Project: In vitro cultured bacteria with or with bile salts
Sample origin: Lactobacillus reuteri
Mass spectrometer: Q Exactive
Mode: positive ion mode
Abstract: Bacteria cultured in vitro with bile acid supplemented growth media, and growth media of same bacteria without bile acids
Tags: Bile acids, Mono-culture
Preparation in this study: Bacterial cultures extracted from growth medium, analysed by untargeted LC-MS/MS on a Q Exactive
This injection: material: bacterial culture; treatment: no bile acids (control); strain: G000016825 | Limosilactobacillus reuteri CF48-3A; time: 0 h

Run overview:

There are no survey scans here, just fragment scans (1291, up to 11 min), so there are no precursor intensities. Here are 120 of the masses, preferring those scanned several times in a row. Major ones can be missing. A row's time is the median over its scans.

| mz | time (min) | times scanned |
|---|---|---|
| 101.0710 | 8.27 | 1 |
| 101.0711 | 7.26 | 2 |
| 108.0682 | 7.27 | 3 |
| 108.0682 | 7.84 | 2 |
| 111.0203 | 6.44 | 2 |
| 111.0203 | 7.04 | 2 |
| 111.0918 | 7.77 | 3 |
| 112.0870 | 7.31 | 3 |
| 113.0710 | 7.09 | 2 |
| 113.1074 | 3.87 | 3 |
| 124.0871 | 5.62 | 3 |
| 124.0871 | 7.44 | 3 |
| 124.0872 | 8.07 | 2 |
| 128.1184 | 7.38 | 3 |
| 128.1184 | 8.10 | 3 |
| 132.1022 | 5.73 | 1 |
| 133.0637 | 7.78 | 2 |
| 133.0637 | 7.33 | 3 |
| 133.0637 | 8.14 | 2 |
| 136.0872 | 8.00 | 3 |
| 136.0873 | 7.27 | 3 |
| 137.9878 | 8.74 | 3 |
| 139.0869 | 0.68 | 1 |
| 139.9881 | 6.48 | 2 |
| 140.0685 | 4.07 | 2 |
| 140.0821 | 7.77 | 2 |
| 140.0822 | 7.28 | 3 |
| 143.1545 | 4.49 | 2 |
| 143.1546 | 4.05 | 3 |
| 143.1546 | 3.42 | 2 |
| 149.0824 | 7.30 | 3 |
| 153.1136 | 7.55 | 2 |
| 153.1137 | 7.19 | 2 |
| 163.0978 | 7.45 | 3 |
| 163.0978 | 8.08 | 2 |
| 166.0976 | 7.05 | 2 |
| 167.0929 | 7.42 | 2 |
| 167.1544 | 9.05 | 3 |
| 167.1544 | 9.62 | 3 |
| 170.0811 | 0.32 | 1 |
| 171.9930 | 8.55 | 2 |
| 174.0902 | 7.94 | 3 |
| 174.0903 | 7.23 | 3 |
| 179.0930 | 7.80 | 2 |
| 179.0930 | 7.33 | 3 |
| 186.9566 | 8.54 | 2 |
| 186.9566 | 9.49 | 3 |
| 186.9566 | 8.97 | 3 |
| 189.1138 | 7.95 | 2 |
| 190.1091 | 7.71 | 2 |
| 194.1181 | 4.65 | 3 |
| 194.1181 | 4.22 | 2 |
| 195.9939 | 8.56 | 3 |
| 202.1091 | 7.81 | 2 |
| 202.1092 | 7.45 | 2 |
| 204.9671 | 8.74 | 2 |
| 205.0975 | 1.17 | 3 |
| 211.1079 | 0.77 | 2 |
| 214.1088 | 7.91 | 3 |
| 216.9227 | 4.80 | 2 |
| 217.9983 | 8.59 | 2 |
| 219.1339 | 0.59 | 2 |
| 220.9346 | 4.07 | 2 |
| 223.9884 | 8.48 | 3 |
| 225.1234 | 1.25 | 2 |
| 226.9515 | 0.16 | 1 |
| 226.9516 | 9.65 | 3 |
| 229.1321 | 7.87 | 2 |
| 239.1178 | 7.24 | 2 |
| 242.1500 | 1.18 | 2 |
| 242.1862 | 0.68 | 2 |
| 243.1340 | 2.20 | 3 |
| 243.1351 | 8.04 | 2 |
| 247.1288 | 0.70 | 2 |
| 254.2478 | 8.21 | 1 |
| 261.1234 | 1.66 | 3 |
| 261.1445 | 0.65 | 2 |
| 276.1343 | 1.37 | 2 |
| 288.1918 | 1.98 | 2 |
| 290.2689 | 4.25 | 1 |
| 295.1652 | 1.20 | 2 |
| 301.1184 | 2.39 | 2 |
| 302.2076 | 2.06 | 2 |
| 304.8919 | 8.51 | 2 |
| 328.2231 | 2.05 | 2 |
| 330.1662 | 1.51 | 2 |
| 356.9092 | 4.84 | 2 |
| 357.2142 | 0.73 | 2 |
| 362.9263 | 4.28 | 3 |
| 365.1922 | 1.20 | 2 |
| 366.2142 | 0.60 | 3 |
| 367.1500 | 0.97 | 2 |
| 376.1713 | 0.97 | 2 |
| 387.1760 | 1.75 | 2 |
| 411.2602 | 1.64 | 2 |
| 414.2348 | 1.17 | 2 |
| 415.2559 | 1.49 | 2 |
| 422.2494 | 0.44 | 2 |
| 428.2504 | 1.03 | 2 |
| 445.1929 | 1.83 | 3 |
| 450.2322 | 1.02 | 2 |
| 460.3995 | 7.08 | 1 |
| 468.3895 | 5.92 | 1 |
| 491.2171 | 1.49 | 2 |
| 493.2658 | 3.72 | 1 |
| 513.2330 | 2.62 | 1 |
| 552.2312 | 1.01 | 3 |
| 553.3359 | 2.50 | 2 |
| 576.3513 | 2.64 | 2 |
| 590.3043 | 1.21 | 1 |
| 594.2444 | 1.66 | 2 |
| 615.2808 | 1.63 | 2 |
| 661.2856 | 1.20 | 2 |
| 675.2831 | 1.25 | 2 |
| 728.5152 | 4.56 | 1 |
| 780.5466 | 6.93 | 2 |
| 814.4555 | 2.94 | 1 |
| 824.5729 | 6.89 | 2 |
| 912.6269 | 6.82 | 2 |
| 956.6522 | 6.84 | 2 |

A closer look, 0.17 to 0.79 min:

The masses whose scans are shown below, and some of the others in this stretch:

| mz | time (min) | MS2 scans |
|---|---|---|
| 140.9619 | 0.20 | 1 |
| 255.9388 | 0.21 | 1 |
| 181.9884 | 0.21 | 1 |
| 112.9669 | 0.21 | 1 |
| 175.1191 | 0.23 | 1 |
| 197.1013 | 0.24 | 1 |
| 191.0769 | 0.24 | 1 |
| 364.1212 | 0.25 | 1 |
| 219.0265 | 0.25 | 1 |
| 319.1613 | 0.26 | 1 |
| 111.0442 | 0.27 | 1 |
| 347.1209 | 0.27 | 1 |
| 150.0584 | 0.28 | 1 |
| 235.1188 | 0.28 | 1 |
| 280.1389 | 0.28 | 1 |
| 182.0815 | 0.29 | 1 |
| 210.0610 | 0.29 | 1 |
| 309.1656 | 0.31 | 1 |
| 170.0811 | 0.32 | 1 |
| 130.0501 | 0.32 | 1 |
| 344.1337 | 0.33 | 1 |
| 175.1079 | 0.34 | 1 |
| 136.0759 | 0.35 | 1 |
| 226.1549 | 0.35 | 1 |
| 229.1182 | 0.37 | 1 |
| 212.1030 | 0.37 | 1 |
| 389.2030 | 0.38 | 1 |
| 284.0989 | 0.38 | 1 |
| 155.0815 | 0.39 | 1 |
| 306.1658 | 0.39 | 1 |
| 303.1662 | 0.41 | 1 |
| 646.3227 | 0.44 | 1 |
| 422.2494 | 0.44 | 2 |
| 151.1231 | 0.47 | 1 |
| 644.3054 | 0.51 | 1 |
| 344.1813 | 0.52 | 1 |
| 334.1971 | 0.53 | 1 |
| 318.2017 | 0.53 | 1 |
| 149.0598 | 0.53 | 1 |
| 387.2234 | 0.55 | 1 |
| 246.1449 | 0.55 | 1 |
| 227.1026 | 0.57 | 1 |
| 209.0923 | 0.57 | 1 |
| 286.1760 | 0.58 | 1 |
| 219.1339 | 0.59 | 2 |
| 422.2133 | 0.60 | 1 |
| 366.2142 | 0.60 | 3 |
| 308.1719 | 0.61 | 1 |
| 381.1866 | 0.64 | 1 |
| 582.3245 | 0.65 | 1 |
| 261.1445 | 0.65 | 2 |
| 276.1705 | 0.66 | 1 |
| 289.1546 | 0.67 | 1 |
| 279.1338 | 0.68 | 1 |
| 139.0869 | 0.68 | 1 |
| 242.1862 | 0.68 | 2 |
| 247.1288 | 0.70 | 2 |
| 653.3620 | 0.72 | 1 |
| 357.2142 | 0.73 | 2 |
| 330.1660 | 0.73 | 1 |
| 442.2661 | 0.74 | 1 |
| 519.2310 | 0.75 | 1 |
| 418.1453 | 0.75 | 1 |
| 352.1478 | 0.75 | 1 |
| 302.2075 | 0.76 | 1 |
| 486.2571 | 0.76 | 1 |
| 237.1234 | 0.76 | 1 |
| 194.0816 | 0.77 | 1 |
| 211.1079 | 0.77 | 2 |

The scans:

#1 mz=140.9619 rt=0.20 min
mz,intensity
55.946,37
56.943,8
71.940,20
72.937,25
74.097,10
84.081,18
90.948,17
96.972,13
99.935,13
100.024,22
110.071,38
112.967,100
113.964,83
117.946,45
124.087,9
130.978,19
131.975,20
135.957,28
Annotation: Likely inorganic or metal-containing ion. Confidence 0.80.

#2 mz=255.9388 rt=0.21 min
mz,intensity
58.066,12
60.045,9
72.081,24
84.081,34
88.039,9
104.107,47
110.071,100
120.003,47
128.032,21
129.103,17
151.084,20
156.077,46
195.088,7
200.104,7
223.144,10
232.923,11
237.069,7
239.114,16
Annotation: No annotation.

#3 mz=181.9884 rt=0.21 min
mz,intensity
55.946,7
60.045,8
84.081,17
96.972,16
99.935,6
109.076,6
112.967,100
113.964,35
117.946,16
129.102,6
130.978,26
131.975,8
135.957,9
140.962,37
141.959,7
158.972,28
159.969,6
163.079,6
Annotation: Likely inorganic or metal-containing ion. Confidence 0.80.

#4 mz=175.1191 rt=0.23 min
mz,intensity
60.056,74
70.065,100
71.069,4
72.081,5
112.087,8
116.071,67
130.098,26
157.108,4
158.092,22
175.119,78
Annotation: Putatively Arginine (C6H14N4O2, [M+H]+): N=C(N)NCCCC(N)C(=O)O A positional isomer or stereoisomer could give the same spectrum. Class: Carboxylic acids and derivatives.
Annotated peaks: 70.065 = C4H8N+; 72.081 = C4H10N+; 112.087 = C5H10N3+ (CH5NO2 lost); 116.071 = C5H10NO2+ (CH5N3 lost); 130.098 = C5H12N3O+ (CH3NO lost); 157.108 = C6H13N4O+ (H2O lost); 158.092 = C6H12N3O2+ (NH3 lost); 175.119 = C6H15N4O2+ (precursor)

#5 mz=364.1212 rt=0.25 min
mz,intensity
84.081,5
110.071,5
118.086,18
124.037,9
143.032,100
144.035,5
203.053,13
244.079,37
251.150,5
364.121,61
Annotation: Tentative composition C12H23NNaO10+. Confidence 0.69.
Annotated peaks: 84.081 = C5H10N+; 118.086 = C5H12NO2+; 124.037 = C4H7NNaO2+; 143.032 = C4H8NaO4+; 203.053 = C6H12NaO6+; 244.079 = C8H15NNaO6+; 364.121 = C12H23NNaO10+ (precursor)

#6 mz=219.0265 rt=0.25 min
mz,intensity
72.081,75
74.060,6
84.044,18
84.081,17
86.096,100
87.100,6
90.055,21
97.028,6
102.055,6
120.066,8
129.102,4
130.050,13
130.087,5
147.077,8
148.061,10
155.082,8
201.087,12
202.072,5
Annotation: Low-mass fragments fit 130.050 C5H8NO3+, 102.055 C4H8NO2+, 97.028 C5H5O2+, 90.055 C3H8NO2+, 84.044 C4H6NO+, 74.060 C3H8NO+. Commonly read as 84.044 (glutamate or glutamine fragment), though other structures fit.

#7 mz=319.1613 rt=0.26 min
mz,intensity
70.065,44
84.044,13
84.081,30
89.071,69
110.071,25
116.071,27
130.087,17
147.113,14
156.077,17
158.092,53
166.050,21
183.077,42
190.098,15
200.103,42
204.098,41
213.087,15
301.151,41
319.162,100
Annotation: [M+H]+ of C12H22N4O6; a weak lead is Ala-Gln-Thr, CC(N)C(=O)NC(CCC(N)=O)C(=O)NC(C(=O)O)C(C)O or something close to it. Confidence 0.51.
Annotated peaks: 70.065 = C4H8N+; 84.044 = C4H6NO+; 84.081 = C5H10N+; 89.071 = C3H9N2O+; 110.071 = C5H8N3+; 116.071 = C5H10NO2+; 130.087 = C6H12NO2+; 147.113 = C6H15N2O2+; 156.077 = C6H10N3O2+; 158.092 = C6H12N3O2+; 166.050 = C8H8NO3+; 183.077 = C8H11N2O3+; 190.098 = C10H12N3O+; 200.103 = C8H14N3O3+; 204.098 = C7H14N3O4+; 213.087 = C9H13N2O4+; 301.151 = C12H21N4O5+ (H2O lost); 319.162 = C12H23N4O6+ (precursor)
Structure candidates for C12H22N4O6 [M+H]+, most likely first: Ala-Gln-Thr, CC(N)C(=O)NC(CCC(N)=O)C(=O)NC(C(=O)O)C(C)O: 0.35; other: 0.65

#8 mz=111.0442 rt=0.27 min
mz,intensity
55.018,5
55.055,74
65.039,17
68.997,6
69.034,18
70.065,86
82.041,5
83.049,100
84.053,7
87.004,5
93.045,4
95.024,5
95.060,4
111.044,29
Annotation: Precursor loses CO to 83.049, C2H2O to 69.034, CH2O2 to 65.039. Low-mass fragments fit 83.049 C5H7O+, 69.034 C4H5O+, 65.039 C5H5+, 55.055 C4H7+.

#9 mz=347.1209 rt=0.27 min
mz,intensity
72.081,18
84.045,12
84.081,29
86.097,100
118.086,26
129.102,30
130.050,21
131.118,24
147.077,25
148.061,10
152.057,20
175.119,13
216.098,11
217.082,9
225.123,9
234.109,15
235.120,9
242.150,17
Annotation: Low-mass fragments fit 148.061 C5H10NO4+, 147.077 C5H11N2O3+, 131.118 C6H15N2O+, 130.050 C5H8NO3+, 129.102 C6H13N2O+, 118.086 C5H12NO2+, 86.097 C5H12N+, 84.081 C5H10N+, 84.045 C4H6NO+, 72.081 C4H10N+. Commonly read as 86.097 (leucine or isoleucine immonium), 84.081 (lysine or pipecolate immonium), though other structures fit. Ranked ion formulas (unconfirmed): C13H23N4O3S2+ 0.08.

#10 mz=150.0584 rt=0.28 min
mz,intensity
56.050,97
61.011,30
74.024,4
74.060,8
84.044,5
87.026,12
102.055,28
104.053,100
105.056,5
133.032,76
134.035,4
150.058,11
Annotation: Putatively Methionine (C5H11NO2S, [M+H]+): CSCCC(N)C(=O)O. Class: Organic acids and derivatives / Carboxylic acids and derivatives.
Annotated peaks: 56.050 = C3H6N+ (C2H6O2S lost); 61.011 = C2H5S+ (C3H7NO2 lost); 74.024 = C2H4NO2+ (C3H8S lost); 74.060 = C3H8NO+ (C2H4OS lost); 84.044 = C4H6NO+; 87.026 = C4H7S+ (CH5NO2 lost); 102.055 = C4H8NO2+ (CH4S lost); 104.053 = C4H10NS+ (CH2O2 lost); 133.032 = C5H9O2S+ (NH3 lost); 150.058 = C5H12NO2S+ (precursor)

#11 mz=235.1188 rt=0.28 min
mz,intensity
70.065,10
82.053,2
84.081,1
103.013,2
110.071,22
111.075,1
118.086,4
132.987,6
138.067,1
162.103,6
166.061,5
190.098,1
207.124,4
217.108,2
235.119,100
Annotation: Cyclo(his-pro), C11H14N4O2, [M+H]+, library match (level 2). SMILES O=C1NC(Cc2cnc[nH]2)C(=O)N2CCCC12 A positional isomer or stereoisomer could give the same spectrum. Class: Organic acids and derivatives > Carboxylic acids and derivatives.
Annotated peaks: 70.065 = C4H8N+; 110.071 = C5H8N3+; 138.067 = C6H8N3O+ (C5H7NO lost); 162.103 = C9H12N3+ (C2H3NO2 lost); 166.061 = C7H8N3O2+ (C4H7N lost); 190.098 = C10H12N3O+ (CH3NO lost); 207.124 = C10H15N4O+ (CO lost); 217.108 = C11H13N4O+ (H2O lost); 235.119 = C11H15N4O2+ (precursor)

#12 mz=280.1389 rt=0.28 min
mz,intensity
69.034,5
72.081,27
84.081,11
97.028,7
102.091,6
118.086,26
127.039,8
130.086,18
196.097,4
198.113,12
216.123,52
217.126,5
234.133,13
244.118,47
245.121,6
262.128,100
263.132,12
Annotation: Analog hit: a known compound | CC(C)(C)C(N)C(=O)OCC(=O)C(O)C(O)C(O)CO | [M+H]+ | delta -14.0157 | -CH2. That gives C11H21NO7 ([M+H]+). The link is tentative.
Annotated peaks: 72.081 = C4H10N+; 84.081 = C5H10N+; 97.028 = C5H5O2+; 102.091 = C5H12NO+; 118.086 = C5H12NO2+; 130.086 = C6H12NO2+; 196.097 = C10H14NO3+; 198.113 = C10H16NO3+; 216.123 = C10H18NO4+ (CH2O2 + H2O lost); 234.133 = C10H20NO5+ (CH2O2 lost); 244.118 = C11H18NO5+ (2 H2O lost); 262.128 = C11H20NO6+ (H2O lost)

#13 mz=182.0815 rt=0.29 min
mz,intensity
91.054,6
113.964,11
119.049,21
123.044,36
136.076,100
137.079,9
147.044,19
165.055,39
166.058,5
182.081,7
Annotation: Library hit: Tyrosine; C9H11NO3; [M+H]+; c1cc(O)ccc1CC(N)C(=O)O. A positional isomer or stereoisomer could give the same spectrum. Compound class: Organic acids and derivatives > Carboxylic acids and derivatives.
Annotated peaks: 91.054 = C7H7+ (C2H5NO3 lost); 119.049 = C8H7O+ (CH5NO2 lost); 123.044 = C7H7O2+ (C2H5NO lost); 136.076 = C8H10NO+ (CH2O2 lost); 147.044 = C9H7O2+ (H2O + NH3 lost); 165.055 = C9H9O3+ (NH3 lost); 182.081 = C9H12NO3+ (precursor)

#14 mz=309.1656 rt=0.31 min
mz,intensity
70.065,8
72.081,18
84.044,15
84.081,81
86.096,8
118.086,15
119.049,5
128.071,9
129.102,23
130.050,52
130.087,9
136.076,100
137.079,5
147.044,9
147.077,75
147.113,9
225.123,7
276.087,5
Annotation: [M+H]+ of C12H24N2O7, probably fructosyl-lysine, NC(CCCCNCC(=O)C(O)C(O)C(O)CO)C(=O)O. Confidence 0.76. Likely class: Carboxylic acids and derivatives. A better scan would help confirm this.
Annotated peaks: 70.065 = C4H8N+; 72.081 = C4H10N+; 84.044 = C4H6NO+; 84.081 = C5H10N+; 86.096 = C5H12N+; 118.086 = C5H12NO2+; 119.049 = C8H7O+; 128.071 = C6H10NO2+; 129.102 = C6H13N2O+; 130.050 = C5H8NO3+; 130.087 = C6H12NO2+; 136.076 = C8H10NO+; 147.044 = C9H7O2+; 147.077 = C5H11N2O3+; 147.113 = C6H15N2O2+; 225.123 = C11H17N2O3+
Structure candidates for C12H24N2O7 [M+H]+, most likely first: fructosyl-lysine, NC(CCCCNCC(=O)C(O)C(O)C(O)CO)C(=O)O: 0.76; other: 0.24

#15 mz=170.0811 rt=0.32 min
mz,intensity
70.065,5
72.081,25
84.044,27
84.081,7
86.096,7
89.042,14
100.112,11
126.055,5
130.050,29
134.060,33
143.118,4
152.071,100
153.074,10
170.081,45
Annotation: Likely formula C8H11NO3 ([M+H]+, ion C8H12NO3+). Confidence 0.96.
Annotated peaks: 70.065 = C4H8N+; 72.081 = C4H10N+ (C4H2O3 lost); 84.044 = C4H6NO+ (C4H6O2 lost); 84.081 = C5H10N+ (C3H2O3 lost); 86.096 = C5H12N+ (C3O3 lost); 126.055 = C6H8NO2+ (C2H4O lost); 130.050 = C5H8NO3+ (C3H4 lost); 134.060 = C8H8NO+ (2 H2O lost); 152.071 = C8H10NO2+ (H2O lost); 170.081 = C8H12NO3+ (precursor)
Structure candidates for C8H11NO3 [M+H]+, most likely first: pyridoxine, Cc1ncc(CO)c(CO)c1O: 0.36; other: 0.64

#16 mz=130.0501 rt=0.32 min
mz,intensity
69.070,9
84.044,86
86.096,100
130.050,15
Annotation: The ion is C5H8NO3+. A better scan would help confirm this.

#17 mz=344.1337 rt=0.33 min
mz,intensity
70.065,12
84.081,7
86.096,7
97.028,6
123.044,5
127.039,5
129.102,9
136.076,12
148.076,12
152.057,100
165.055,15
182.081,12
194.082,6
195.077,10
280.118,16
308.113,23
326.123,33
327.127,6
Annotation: Tentative composition C15H22NO8+. Confidence 0.81.
Annotated peaks: 70.065 = C4H8N+; 84.081 = C5H10N+; 86.096 = C5H12N+; 97.028 = C5H5O2+; 123.044 = C7H7O2+; 127.039 = C6H7O3+; 136.076 = C8H10NO+; 148.076 = C9H10NO+; 165.055 = C9H9O3+; 182.081 = C9H12NO3+; 194.082 = C10H12NO3+; 280.118 = C14H18NO5+ (CH2O2 + H2O lost); 308.113 = C15H18NO6+ (2 H2O lost); 326.123 = C15H20NO7+ (H2O lost)

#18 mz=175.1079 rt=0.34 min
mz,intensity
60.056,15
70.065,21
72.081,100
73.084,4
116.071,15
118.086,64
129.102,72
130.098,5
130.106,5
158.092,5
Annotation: [M+H]+ of Gly-Val (C7H14N2O3); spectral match. CC(C)C(NC(=O)CN)C(=O)O. Class: Carboxylic acids and derivatives.
Annotated peaks: 70.065 = C4H8N+; 72.081 = C4H10N+ valine immonium; 116.071 = C5H10NO2+ (C2H5NO lost); 118.086 = C5H12NO2+ (C2H3NO lost); 129.102 = C6H13N2O+ (CH2O2 lost)

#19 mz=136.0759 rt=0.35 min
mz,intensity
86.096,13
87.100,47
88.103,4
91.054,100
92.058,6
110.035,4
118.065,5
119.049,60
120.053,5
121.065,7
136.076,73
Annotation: The ion is C8H10NO+. May be an in-source fragment. Confidence 1.00.
Annotated peaks: 91.054 = C7H7+ (CH3NO lost); 118.065 = C8H8N+ (H2O lost); 119.049 = C8H7O+ (NH3 lost); 136.076 = C8H10NO+ (precursor)

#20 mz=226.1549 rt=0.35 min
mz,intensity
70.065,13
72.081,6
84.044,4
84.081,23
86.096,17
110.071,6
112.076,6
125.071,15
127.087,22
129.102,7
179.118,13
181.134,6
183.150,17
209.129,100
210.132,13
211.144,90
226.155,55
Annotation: The ion is C11H20N3O2+. Confidence 0.93.
Annotated peaks: 70.065 = C4H8N+; 72.081 = C4H10N+; 84.044 = C4H6NO+; 84.081 = C5H10N+; 86.096 = C5H12N+; 110.071 = C5H8N3+; 112.076 = C6H10NO+; 125.071 = C6H9N2O+; 127.087 = C6H11N2O+ (C5H9NO lost); 129.102 = C6H13N2O+ (C5H7NO lost); 179.118 = C10H15N2O+ (CH5NO lost); 181.134 = C10H17N2O+ (CH3NO lost); 183.150 = C10H19N2O+ (HNCO lost); 209.129 = C11H17N2O2+ (NH3 lost); 226.155 = C11H20N3O2+ (precursor)

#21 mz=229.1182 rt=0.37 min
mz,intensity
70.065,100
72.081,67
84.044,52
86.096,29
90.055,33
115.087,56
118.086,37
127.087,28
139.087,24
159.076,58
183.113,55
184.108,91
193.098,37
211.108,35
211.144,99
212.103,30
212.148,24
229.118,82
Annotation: The ion is C10H17N2O4+. Confidence 0.99. Likely class: Carboxylic acids and derivatives.
Annotated peaks: 70.065 = C4H8N+; 72.081 = C4H10N+; 84.044 = C4H6NO+; 86.096 = C5H12N+; 90.055 = C3H8NO2+; 115.087 = C5H11N2O+; 118.086 = C5H12NO2+; 127.087 = C6H11N2O+; 139.087 = C7H11N2O+ (C3H6O3 lost); 159.076 = C6H11N2O3+ (C4H6O lost); 183.113 = C9H15N2O2+ (CH2O2 lost); 193.098 = C10H13N2O2+ (2 H2O lost); 211.108 = C10H15N2O3+ (H2O lost); 229.118 = C10H17N2O4+ (precursor)

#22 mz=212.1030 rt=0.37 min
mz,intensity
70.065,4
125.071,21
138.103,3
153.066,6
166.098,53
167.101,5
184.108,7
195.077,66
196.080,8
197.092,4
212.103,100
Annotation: The ion is C9H14N3O3+. Confidence 1.00. Likely class: Carboxylic acids and derivatives.
Annotated peaks: 70.065 = C4H8N+; 125.071 = C6H9N2O+ (C3H5NO2 lost); 138.103 = C7H12N3+ (C2H2O3 lost); 153.066 = C7H9N2O2+ (C2H5NO lost); 166.098 = C8H12N3O+ (CH2O2 lost); 184.108 = C8H14N3O2+ (CO lost); 195.077 = C9H11N2O3+ (NH3 lost); 212.103 = C9H14N3O3+ (precursor)

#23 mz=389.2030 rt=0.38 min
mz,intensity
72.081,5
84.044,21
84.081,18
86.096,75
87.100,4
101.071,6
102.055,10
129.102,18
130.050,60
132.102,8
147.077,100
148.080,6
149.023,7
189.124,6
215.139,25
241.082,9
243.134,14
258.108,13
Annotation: Likely formula C16H28N4O7 ([M+H]+, ion C16H29N4O7+). Confidence 0.98.
Annotated peaks: 72.081 = C4H10N+; 84.044 = C4H6NO+; 84.081 = C5H10N+; 86.096 = C5H12N+; 101.071 = C4H9N2O+; 102.055 = C4H8NO2+; 129.102 = C6H13N2O+; 130.050 = C5H8NO3+; 132.102 = C6H14NO2+; 147.077 = C5H11N2O3+; 149.023 = C8H5O3+; 189.124 = C8H17N2O3+; 215.139 = C10H19N2O3+; 241.082 = C10H13N2O5+; 243.134 = C11H19N2O4+; 258.108 = C10H16N3O5+
Structure candidates for C16H28N4O7 [M+H]+, most likely first: Leu-Glu-Gln, CC(C)CC(N)C(=O)NC(CCC(=O)O)C(=O)NC(CCC(N)=O)C(=O)O: 0.09; Ile-Glu-Gln, CCC(C)C(N)C(=O)NC(CCC(=O)O)C(=O)NC(CCC(N)=O)C(=O)O: 0.06; other: 0.85

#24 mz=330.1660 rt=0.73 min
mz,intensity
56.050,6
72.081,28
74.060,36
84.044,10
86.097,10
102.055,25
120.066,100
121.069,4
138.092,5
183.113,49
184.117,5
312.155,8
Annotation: The ion is C14H24N3O6+. Confidence 1.00.
Annotated peaks: 56.050 = C3H6N+; 72.081 = C4H10N+; 74.060 = C3H8NO+; 84.044 = C4H6NO+; 86.097 = C5H12N+; 102.055 = C4H8NO2+; 120.066 = C4H10NO3+; 138.092 = C8H12NO+; 183.113 = C9H15N2O2+; 312.155 = C14H22N3O5+ (H2O lost)

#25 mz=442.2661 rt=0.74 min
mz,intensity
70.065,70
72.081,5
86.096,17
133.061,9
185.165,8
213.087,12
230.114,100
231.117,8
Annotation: Likely formula C20H35N5O6 ([M+H]+, ion C20H36N5O6+). Confidence 0.99.
Annotated peaks: 70.065 = C4H8N+; 72.081 = C4H10N+; 86.096 = C5H12N+; 133.061 = C4H9N2O3+; 185.165 = C10H21N2O+; 213.087 = C9H13N2O4+; 230.114 = C9H16N3O4+
Structure candidates for C20H35N5O6 [M+H]+, most likely first: CC(C)CC(N)C(=O)NC(C(=O)N1CCCC1C(=O)NC(CC(N)=O)C(=O)O)C(C)C (in silico): 0.07; CCC(C)C(N)C(=O)NC(C(=O)N1CCCC1C(=O)NC(CC(N)=O)C(=O)O)C(C)C (in silico): 0.04; other: 0.89

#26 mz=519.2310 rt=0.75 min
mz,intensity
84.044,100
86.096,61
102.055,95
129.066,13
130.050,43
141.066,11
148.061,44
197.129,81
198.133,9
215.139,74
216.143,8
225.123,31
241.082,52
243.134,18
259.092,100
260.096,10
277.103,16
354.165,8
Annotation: Likely formula C21H34N4O11 ([M+H]+, ion C21H35N4O11+). Confidence 1.00. Likely class: Polypeptides.
Annotated peaks: 84.044 = C4H6NO+; 86.096 = C5H12N+; 102.055 = C4H8NO2+; 129.066 = C5H9N2O2+; 130.050 = C5H8NO3+; 141.066 = C6H9N2O2+; 148.061 = C5H10NO4+; 197.129 = C10H17N2O2+; 215.139 = C10H19N2O3+; 225.123 = C11H17N2O3+; 241.082 = C10H13N2O5+; 243.134 = C11H19N2O4+; 259.092 = C10H15N2O6+; 277.103 = C10H17N2O7+; 354.165 = C16H24N3O6+
Structure candidates for C21H34N4O11 [M+H]+, most likely first: CC(C)CC(NC(=O)C(N)CCC(=O)O)C(=O)NC(CCC(=O)O)C(=O)NC(CCC(=O)O)C(=O)O (in silico): 0.15; other: 0.85

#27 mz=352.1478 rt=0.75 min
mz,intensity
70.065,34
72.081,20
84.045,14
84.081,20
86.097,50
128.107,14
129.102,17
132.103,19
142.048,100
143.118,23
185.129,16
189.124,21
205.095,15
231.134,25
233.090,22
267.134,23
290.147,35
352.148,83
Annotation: Likely formula C14H23N3O6 ([M+Na]+, ion C14H23N3NaO6+). Confidence 0.93.
Annotated peaks: 70.065 = C4H8N+; 72.081 = C4H10N+; 84.045 = C4H6NO+; 84.081 = C5H10N+; 86.097 = C5H12N+; 128.107 = C7H14NO+; 129.102 = C6H13N2O+; 132.103 = C6H14NO2+; 142.048 = C4H9NNaO3+; 143.118 = C7H15N2O+; 185.129 = C9H17N2O2+; 189.124 = C8H17N2O3+; 205.095 = C9H14N2NaO2+; 231.134 = C10H19N2O4+; 233.090 = C10H14N2NaO3+; 267.134 = C13H19N2O4+ (CH4NNaO2 lost); 290.147 = C13H21N3NaO3+ (CH2O3 lost); 352.148 = C14H23N3NaO6+ (precursor)

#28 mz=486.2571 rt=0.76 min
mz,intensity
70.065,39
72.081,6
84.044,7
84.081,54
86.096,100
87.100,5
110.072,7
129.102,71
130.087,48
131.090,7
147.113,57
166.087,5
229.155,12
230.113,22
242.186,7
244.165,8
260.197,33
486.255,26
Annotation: The ion is C21H36N5O8+. Confidence 0.92. Likely class: Polypeptides.
Annotated peaks: 70.065 = C4H8N+; 72.081 = C4H10N+; 84.044 = C4H6NO+; 84.081 = C5H10N+; 86.096 = C5H12N+; 110.072 = C5H8N3+; 129.102 = C6H13N2O+; 130.087 = C6H12NO2+; 147.113 = C6H15N2O2+; 166.087 = C9H12NO2+; 229.155 = C11H21N2O3+; 230.113 = C9H16N3O4+; 242.186 = C12H24N3O2+; 244.165 = C11H22N3O3+; 260.197 = C12H26N3O3+; 486.255 = C21H36N5O8+ (precursor)
Structure candidates for C21H35N5O8 [M+H]+, most likely first: CC(C)CC(NC(=O)C(CC(=O)O)NC(=O)C1CCC(=O)N1)C(=O)NC(CCCCN)C(=O)O (in silico): 0.12; CCC(C)C(NC(=O)C(CC(=O)O)NC(=O)C1CCC(=O)N1)C(=O)NC(CCCCN)C(=O)O (in silico): 0.03; other: 0.85

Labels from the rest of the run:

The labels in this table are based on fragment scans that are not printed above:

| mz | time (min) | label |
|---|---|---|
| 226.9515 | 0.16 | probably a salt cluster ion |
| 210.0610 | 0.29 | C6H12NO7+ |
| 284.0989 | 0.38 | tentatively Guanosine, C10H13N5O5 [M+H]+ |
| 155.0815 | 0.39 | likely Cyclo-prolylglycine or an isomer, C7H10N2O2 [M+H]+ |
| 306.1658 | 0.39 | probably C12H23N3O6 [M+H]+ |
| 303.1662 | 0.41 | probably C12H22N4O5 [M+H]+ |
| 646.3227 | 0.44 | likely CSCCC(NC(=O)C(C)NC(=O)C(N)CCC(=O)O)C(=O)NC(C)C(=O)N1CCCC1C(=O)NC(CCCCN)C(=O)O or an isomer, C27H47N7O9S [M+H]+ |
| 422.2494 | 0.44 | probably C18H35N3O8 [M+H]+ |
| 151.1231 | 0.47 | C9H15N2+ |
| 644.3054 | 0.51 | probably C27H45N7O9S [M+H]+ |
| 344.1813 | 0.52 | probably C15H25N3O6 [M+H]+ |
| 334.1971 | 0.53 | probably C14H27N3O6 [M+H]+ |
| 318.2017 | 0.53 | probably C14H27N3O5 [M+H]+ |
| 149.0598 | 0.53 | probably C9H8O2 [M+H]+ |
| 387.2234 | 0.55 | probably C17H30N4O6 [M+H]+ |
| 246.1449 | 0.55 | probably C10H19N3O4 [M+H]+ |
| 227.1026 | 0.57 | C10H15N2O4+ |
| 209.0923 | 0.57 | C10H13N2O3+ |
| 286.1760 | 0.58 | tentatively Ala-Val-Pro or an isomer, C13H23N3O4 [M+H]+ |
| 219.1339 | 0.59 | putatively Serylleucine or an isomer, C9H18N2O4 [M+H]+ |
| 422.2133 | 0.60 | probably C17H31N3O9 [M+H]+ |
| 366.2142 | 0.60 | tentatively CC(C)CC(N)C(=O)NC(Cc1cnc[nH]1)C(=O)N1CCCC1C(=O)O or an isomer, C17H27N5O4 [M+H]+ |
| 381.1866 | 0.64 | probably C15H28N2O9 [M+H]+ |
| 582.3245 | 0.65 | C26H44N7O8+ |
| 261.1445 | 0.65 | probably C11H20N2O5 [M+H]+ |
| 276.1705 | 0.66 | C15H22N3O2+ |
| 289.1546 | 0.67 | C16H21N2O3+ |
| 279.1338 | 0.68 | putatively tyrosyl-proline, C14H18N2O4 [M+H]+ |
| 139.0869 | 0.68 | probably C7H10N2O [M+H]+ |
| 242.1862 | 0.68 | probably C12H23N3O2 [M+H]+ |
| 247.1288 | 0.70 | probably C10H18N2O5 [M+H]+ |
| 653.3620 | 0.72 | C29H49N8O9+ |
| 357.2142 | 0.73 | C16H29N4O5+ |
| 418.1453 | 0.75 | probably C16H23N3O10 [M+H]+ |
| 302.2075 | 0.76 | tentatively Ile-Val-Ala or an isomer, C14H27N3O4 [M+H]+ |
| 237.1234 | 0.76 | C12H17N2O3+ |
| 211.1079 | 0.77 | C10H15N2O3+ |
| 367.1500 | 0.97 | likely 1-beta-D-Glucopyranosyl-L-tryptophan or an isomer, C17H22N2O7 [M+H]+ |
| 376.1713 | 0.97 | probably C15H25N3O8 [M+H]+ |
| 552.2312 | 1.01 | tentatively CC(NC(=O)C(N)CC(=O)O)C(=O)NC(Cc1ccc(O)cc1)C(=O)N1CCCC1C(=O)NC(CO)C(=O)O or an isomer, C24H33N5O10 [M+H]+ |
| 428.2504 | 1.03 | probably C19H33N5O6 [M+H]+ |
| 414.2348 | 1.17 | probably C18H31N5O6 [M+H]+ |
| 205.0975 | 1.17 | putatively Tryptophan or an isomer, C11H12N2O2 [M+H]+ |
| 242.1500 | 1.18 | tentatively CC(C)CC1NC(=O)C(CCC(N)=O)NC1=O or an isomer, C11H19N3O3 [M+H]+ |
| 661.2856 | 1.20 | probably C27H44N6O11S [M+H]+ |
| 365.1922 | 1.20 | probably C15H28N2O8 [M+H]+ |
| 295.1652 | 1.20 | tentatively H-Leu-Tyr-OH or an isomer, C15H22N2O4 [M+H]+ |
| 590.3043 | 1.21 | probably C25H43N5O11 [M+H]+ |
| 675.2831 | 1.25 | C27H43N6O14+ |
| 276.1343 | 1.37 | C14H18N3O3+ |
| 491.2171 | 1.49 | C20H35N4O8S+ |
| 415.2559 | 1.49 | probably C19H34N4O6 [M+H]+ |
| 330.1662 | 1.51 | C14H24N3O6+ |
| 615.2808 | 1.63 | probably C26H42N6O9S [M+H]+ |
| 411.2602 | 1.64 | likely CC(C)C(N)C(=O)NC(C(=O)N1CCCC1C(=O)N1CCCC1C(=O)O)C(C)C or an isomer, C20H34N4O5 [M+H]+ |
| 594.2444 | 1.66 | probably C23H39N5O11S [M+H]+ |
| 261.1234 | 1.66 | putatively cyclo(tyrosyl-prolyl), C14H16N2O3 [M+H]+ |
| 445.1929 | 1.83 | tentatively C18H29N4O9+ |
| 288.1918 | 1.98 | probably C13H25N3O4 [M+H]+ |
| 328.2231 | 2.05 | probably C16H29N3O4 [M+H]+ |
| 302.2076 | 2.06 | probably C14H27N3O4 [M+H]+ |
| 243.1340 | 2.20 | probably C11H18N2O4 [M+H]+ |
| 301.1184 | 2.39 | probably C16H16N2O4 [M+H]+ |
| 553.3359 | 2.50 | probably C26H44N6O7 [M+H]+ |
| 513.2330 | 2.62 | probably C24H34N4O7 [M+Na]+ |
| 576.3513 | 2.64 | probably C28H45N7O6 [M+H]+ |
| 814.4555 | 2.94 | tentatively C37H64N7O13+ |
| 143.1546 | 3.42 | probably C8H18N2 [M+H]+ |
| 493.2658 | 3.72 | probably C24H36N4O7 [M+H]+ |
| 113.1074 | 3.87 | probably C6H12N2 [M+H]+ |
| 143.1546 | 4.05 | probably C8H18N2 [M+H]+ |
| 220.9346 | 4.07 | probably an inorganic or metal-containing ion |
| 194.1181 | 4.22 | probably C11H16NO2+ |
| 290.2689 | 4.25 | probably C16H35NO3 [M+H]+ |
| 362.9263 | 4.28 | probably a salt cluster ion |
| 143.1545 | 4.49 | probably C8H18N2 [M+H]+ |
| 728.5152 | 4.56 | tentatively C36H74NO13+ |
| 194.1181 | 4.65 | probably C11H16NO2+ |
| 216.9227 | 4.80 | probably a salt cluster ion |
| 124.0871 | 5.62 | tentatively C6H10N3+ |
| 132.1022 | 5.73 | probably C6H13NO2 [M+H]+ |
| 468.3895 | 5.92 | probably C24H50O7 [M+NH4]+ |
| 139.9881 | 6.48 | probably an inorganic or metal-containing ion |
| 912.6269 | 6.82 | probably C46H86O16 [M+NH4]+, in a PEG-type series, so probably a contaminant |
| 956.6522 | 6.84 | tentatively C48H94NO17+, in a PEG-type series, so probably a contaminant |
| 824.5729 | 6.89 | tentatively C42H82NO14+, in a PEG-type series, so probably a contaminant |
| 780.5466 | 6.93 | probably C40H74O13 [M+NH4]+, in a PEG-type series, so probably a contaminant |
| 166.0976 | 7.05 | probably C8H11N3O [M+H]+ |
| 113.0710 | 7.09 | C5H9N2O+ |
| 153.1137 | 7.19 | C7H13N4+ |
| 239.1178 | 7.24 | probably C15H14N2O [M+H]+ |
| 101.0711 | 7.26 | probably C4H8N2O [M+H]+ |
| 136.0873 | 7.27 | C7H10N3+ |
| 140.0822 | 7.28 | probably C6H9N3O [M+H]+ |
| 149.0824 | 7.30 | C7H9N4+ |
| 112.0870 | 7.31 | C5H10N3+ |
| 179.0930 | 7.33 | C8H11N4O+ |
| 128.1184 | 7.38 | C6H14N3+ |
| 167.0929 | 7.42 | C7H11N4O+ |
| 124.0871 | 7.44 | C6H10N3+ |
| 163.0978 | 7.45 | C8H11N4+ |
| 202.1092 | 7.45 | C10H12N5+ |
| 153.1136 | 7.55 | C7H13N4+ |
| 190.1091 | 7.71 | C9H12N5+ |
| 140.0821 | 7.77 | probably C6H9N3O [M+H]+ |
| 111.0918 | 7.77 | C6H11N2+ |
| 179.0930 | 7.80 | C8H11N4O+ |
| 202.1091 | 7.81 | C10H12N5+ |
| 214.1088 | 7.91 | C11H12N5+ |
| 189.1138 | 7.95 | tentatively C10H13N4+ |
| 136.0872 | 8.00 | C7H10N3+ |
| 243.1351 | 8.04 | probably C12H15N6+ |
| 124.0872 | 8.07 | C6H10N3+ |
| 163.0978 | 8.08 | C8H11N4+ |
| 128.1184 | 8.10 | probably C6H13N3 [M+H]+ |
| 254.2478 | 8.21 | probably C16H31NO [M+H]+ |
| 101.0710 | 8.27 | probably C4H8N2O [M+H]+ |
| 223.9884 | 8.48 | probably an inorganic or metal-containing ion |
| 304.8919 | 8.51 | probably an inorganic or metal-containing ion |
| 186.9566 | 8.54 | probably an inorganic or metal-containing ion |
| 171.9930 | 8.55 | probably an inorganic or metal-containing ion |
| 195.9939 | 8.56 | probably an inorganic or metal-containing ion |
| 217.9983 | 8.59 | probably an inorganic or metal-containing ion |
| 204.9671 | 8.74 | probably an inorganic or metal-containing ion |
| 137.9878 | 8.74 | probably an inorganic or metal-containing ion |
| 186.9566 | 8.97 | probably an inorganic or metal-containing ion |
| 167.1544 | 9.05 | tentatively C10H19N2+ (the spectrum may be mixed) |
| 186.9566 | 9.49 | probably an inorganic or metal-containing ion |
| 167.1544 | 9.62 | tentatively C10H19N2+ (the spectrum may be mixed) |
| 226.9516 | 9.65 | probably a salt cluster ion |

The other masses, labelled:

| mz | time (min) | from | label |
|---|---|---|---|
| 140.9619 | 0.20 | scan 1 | probably an inorganic or metal-containing ion |
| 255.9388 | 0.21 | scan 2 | unlabelled |
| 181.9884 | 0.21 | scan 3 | probably an inorganic or metal-containing ion |
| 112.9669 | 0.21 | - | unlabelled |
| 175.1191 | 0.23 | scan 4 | putatively Arginine, C6H14N4O2 [M+H]+ |
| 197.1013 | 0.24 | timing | probably [M+Na]+ of the molecule that gives 175.1191 (putatively Arginine) |
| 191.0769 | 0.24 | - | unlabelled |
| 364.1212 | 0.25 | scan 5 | tentatively C12H23NNaO10+ |
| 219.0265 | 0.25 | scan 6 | unlabelled |
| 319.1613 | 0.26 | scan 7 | tentatively Ala-Gln-Thr or an isomer, C12H22N4O6 [M+H]+ |
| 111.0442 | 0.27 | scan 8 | unlabelled |
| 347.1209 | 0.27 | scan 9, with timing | probably [M+K]+ of the molecule that gives 309.1656 (likely fructosyl-lysine) |
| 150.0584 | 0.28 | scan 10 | putatively Methionine, C5H11NO2S [M+H]+ |
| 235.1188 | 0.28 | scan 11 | putatively Cyclo(his-pro), C11H14N4O2 [M+H]+ |
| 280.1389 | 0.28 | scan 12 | probably C11H21NO7 [M+H]+ |
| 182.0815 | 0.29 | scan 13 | putatively Tyrosine, C9H11NO3 [M+H]+ |
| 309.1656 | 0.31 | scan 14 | likely fructosyl-lysine, C12H24N2O7 [M+H]+ |
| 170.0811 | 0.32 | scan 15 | probably C8H11NO3 [M+H]+ |
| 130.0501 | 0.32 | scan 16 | probably C5H8NO3+ |
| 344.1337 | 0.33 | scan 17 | tentatively C15H22NO8+ |
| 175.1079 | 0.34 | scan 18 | putatively Gly-Val, C7H14N2O3 [M+H]+ |
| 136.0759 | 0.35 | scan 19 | C8H10NO+ |
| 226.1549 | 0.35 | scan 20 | C11H20N3O2+ |
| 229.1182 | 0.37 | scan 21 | C10H17N2O4+ |
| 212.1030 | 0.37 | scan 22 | C9H14N3O3+ |
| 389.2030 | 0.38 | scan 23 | probably C16H28N4O7 [M+H]+ |
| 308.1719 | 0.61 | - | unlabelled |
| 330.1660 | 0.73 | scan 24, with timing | probably [M+H]+ of the molecule that gives 352.1478 (C14H23N3O6) |
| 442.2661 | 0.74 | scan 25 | probably C20H35N5O6 [M+H]+ |
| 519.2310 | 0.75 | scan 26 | probably C21H34N4O11 [M+H]+ |
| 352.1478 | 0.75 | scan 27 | probably C14H23N3O6 [M+Na]+ |
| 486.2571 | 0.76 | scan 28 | C21H36N5O8+ |
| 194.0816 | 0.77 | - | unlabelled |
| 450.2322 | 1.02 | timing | probably [M+Na]+ of the molecule that gives 428.2504 (C19H33N5O6) |
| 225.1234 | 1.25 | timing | probably [M+H-NH3]+ of the molecule that gives 242.1500 (tentatively CC(C)CC1NC(=O)C(CCC(N)=O)NC1=O or an isomer) |
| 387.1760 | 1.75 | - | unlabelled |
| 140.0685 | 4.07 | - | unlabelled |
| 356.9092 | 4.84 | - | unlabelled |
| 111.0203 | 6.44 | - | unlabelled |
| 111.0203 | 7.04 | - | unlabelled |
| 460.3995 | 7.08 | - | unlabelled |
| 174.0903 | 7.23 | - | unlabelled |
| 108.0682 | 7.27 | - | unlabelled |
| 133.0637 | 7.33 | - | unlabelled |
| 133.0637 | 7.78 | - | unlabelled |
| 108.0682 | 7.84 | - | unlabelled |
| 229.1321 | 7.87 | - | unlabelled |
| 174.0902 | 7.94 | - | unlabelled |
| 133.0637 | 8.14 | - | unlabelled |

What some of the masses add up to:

- At 0.23 min, 2 masses probably come from one molecule, putatively Arginine (C6H14N4O2): 175.1191 [M+H]+ and 197.1013 [M+Na]+.
- At 0.31 min, 2 masses probably come from one molecule, likely fructosyl-lysine (C12H24N2O7): 309.1656 [M+H]+ and 347.1209 [M+K]+.
- At 0.75 min, 2 masses probably come from one molecule, C14H23N3O6: 352.1478 [M+Na]+ and 330.1660 [M+H]+.
- At 1.03 min, 2 masses probably come from one molecule, C19H33N5O6: 428.2504 [M+H]+ and 450.2322 [M+Na]+.
- At 1.18 min, 2 masses probably come from one molecule, tentatively CC(C)CC1NC(=O)C(CCC(N)=O)NC1=O or an isomer (C11H19N3O3): 242.1500 [M+H]+ and 225.1234 [M+H-NH3]+.